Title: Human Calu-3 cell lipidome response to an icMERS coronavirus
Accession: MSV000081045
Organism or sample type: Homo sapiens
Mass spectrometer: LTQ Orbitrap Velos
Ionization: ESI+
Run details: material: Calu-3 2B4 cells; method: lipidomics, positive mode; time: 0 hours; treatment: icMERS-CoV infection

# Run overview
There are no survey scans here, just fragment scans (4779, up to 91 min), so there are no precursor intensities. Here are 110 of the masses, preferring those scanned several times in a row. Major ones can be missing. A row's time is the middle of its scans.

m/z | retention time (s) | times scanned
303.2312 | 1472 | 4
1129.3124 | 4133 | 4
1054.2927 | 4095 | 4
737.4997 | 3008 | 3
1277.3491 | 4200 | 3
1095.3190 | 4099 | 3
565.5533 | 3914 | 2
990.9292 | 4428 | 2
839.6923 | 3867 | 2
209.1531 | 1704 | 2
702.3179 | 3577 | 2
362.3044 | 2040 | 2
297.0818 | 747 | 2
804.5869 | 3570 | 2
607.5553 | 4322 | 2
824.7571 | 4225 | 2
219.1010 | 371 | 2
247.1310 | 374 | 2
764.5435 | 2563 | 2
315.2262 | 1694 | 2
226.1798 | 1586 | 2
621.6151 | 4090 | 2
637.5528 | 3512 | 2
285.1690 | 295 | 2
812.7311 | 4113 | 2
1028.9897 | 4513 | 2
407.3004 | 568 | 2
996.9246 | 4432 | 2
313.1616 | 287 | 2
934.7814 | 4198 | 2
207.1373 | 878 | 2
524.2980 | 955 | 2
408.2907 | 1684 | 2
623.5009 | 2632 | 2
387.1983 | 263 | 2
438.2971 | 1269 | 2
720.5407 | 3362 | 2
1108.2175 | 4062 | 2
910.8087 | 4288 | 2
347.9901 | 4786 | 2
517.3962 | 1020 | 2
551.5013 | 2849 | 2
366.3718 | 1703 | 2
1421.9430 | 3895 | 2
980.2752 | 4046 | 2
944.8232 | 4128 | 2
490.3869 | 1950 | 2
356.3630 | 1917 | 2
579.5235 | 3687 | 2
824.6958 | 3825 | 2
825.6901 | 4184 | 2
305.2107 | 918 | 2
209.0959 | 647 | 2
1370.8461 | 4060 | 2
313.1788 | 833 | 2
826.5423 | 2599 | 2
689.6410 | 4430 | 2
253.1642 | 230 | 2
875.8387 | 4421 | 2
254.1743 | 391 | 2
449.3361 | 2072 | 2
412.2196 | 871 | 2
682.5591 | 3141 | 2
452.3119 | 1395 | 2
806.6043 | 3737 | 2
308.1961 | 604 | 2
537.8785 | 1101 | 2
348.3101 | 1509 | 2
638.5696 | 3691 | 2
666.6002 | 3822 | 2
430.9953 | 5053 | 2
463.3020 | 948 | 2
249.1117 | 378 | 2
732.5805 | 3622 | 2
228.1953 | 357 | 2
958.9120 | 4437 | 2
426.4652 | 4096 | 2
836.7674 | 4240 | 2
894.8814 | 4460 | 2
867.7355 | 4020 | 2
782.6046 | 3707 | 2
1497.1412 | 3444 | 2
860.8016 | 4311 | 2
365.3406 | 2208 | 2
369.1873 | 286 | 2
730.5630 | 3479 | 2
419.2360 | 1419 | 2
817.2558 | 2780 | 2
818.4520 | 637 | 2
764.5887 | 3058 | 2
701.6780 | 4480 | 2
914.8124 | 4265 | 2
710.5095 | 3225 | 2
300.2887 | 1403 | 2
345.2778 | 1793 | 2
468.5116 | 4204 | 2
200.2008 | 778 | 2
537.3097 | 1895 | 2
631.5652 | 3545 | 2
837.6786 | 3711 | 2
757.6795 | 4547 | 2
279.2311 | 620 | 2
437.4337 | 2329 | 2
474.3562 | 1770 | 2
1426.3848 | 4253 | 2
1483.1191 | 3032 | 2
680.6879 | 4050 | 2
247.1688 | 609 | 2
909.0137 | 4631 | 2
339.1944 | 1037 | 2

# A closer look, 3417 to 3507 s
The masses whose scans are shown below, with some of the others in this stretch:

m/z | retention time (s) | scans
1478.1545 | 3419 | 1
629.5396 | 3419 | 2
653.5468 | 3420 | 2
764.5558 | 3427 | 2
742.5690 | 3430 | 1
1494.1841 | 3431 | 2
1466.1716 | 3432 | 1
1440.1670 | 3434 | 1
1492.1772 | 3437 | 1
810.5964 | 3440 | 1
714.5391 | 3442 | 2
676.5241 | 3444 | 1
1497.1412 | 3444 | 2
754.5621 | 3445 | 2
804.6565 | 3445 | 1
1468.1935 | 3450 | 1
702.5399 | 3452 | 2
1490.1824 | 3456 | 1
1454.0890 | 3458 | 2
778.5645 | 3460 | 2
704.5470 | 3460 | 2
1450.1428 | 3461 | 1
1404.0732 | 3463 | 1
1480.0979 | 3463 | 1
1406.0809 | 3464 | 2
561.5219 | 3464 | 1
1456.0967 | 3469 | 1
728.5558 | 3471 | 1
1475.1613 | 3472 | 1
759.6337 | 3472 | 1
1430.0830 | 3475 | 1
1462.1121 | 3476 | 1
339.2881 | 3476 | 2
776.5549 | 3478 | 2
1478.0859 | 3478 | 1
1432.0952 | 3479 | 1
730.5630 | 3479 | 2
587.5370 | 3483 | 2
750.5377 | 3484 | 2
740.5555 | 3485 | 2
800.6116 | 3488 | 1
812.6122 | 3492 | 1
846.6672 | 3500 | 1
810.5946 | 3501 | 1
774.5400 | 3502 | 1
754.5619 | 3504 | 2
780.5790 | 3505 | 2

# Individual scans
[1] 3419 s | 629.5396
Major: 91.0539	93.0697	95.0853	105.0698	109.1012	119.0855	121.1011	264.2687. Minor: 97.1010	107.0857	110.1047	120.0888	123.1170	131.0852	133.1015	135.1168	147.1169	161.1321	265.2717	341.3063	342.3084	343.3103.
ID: Small ions: 161.1321 C12H17+, 147.1169 C11H15+, 135.1168 C10H15+, 133.1015 C10H13+, 131.0852 C10H11+, 123.1170 C9H15+, 121.1011 C9H13+, 119.0855 C9H11+, 109.1012 C8H13+, 107.0857 C8H11+, 105.0698 C8H9+, 97.1010 C7H13+, 95.0853 C7H11+, 93.0697 C7H9+, 91.0539 C7H7+. Ranked ion formulas (unconfirmed): C43H69N2O+ 0.09. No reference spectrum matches.

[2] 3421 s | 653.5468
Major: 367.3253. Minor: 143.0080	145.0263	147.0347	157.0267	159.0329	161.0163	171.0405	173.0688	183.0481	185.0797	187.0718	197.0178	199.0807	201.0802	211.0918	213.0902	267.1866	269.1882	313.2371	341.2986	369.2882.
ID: Ion formula C43H73O4+; adduct and structure open. A better scan would help confirm this. Some main peaks are unassigned, so the spectrum may be mixed.

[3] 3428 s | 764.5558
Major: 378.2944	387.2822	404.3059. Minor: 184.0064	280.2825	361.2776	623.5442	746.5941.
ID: Tentative composition C44H79NO7P+. A better scan would help confirm this.

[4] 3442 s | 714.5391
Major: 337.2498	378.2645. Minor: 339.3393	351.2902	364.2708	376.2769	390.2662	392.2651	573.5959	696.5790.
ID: Ion formula C40H77NO7P+; adduct and structure open. Likely class: Glycerophospholipids. A better scan would help confirm this.
Peak formulas, by exact mass: 337.2498 C17H38O4P+; 351.2902 C22H39O3+; 378.2645 C22H36NO4+

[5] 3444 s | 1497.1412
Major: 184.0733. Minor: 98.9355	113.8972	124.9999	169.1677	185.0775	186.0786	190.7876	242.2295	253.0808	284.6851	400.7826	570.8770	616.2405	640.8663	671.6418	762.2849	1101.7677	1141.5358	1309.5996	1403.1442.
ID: Tentative composition C82H164NO17P2+. A better scan would help confirm this.
Peak formulas, by exact mass: 124.9999 C2H6O4P+; 184.0733 C5H15NO4P+; 1101.7677 C57H115O15P2+

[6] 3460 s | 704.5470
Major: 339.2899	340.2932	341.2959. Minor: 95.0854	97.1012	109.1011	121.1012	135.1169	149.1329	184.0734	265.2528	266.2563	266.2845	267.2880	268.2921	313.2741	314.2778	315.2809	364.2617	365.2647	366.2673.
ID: Tentative composition C39H77NO7P+. The selected precursor is its M+2 isotope peak.

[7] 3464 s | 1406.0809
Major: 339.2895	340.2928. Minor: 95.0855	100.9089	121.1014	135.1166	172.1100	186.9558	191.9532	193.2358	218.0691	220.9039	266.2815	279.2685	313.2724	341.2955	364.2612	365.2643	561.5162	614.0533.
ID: Small ions: 121.1014 C9H13+, 95.0855 C7H11+. Formula: undetermined. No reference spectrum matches.

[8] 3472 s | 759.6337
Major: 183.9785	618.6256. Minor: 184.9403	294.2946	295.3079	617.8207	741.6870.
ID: Tentative composition C43H88N2O6P+. A better scan would help confirm this.

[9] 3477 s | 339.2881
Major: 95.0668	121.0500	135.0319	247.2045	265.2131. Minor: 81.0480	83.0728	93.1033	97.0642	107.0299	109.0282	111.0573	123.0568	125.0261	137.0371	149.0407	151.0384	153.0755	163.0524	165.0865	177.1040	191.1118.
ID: Ion formula C21H39O3+; adduct and structure open. A better scan would help confirm this. Some main peaks are unassigned, so the spectrum may be mixed.

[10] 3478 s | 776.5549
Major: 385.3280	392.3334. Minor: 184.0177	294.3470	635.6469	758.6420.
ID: Ion formula C45H79NO7P+; adduct and structure open. A better scan would help confirm this.

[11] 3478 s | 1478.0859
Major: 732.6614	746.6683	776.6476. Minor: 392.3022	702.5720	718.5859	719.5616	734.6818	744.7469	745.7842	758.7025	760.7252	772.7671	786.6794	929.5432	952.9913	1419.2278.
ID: Tentative composition C82H156N2NaO14P2+. This ion alone may not settle the call. Some main peaks are unassigned, so the spectrum may be mixed.

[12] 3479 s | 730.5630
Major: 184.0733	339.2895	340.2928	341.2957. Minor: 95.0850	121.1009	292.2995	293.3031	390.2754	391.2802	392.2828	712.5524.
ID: Tentative composition C41H79NO7P+. The selected precursor is its M+2 isotope peak.

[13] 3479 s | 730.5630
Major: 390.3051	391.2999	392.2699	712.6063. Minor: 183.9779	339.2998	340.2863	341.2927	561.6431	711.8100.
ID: A weak lead: PE O-36:3, C41H78NO7P, [M+H]+. The selected precursor is its M+2 isotope peak.

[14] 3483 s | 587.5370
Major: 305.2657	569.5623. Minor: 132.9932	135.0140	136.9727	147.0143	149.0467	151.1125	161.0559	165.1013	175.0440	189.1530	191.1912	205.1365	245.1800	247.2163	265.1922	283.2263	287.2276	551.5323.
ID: Tentative composition C39H71O3+. A better scan would help confirm this. Some main peaks are unassigned, so the spectrum may be mixed.

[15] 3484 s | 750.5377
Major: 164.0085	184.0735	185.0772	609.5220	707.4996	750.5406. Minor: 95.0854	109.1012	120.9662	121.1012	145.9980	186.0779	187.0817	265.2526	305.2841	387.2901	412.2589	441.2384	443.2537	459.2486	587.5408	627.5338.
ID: Tentative composition C41H78NNaO7P+. Likely class: Glycerophospholipids. A better scan would help confirm this.
Peak formulas, by exact mass: 145.9980 C2H6NNaO3P+; 164.0085 C2H8NNaO4P+; 305.2841 C21H37O+; 387.2901 C25H39O3+; 412.2589 C20H40NNaO4P+; 587.5408 C39H71O3+; 707.4996 C39H73NaO7P+ loss of C2H5N; 750.5406 precursor

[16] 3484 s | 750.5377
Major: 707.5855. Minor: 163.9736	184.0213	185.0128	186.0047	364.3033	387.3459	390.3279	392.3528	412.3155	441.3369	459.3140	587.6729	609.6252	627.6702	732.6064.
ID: Ion formula C41H78NNaO7P+; adduct and structure open. A better scan would help confirm this. Some main peaks are unassigned, so the spectrum may be mixed.

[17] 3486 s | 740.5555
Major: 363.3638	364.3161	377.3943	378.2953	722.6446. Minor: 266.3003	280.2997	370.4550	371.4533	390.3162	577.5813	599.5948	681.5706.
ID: Ion formula C42H79NO7P+; adduct and structure open. A better scan would help confirm this.

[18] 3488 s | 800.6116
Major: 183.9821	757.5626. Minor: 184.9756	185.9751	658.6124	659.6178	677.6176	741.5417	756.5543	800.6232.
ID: Tentative composition C45H87NO8P+. A better scan would help confirm this. Some main peaks are unassigned, so the spectrum may be mixed.

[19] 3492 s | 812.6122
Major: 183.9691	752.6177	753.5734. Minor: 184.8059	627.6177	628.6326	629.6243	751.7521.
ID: Tentative composition C46H87NO8P+. A better scan would help confirm this.

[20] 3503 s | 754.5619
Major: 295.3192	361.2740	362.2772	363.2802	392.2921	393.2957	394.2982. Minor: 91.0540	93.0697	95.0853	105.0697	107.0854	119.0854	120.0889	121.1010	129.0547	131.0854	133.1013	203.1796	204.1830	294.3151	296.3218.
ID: Small ions: 133.1013 C10H13+, 131.0854 C10H11+, 129.0547 C6H9O3+, 121.1010 C9H13+, 119.0854 C9H11+, 107.0854 C8H11+, 105.0697 C8H9+, 95.0853 C7H11+, 93.0697 C7H9+, 91.0540 C7H7+. Formula: undetermined. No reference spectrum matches.

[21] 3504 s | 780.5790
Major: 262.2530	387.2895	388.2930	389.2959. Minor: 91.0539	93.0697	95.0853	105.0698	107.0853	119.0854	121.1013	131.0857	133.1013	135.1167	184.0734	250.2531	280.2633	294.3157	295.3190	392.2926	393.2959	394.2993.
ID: Tentative composition C45H81NO7P+. The selected precursor is its M+2 isotope peak.

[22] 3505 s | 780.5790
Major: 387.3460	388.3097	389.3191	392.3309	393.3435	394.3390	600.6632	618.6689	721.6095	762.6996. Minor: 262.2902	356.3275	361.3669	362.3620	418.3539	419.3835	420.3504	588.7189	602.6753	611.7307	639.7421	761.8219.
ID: Ion formula C45H81NO7P+; adduct and structure open. The selected precursor is its M+2 isotope peak.

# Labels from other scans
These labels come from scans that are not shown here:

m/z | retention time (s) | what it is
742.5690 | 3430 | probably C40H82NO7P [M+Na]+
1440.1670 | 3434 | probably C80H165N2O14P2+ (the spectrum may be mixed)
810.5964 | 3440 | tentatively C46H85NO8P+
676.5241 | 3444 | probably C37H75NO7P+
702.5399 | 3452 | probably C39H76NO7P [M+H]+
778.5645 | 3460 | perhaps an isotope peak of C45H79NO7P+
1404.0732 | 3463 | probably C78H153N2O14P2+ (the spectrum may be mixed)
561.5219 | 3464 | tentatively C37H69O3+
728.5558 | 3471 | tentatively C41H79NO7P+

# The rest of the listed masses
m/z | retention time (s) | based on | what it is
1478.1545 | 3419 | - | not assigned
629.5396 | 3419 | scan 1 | not assigned
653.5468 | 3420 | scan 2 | probably C43H73O4+ (the spectrum may be mixed)
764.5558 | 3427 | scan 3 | tentatively C44H79NO7P+
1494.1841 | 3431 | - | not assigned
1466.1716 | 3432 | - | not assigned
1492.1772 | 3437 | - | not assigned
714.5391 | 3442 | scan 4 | probably C40H77NO7P+
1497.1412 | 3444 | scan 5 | tentatively C82H164NO17P2+
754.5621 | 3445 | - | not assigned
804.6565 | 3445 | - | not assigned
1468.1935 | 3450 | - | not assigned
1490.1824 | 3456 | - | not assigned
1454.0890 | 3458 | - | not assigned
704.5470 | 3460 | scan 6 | perhaps an isotope peak of C39H77NO7P+
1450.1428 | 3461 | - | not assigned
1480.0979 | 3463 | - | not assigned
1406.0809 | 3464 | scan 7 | not assigned
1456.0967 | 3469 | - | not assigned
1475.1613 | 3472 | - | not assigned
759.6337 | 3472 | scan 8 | tentatively C43H88N2O6P+
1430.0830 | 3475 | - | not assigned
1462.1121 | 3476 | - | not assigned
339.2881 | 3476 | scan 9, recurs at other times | probably C21H39O3+ (the spectrum may be mixed) (perhaps background, or a peak's tail)
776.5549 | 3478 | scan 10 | probably C45H79NO7P+
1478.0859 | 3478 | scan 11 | tentatively C82H156N2NaO14P2+ (the spectrum may be mixed)
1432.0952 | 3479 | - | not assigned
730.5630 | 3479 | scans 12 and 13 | perhaps an isotope peak of C41H79NO7P+
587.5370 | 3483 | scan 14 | tentatively C39H71O3+ (the spectrum may be mixed)
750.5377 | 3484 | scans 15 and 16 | tentatively C41H78NNaO7P+
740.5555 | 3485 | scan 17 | probably C42H79NO7P+
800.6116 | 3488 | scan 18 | tentatively C45H87NO8P+ (the spectrum may be mixed)
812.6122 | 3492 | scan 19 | tentatively C46H87NO8P+
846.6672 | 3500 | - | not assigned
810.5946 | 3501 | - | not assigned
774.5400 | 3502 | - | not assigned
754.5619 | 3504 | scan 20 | not assigned
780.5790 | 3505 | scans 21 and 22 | perhaps an isotope peak of C45H81NO7P+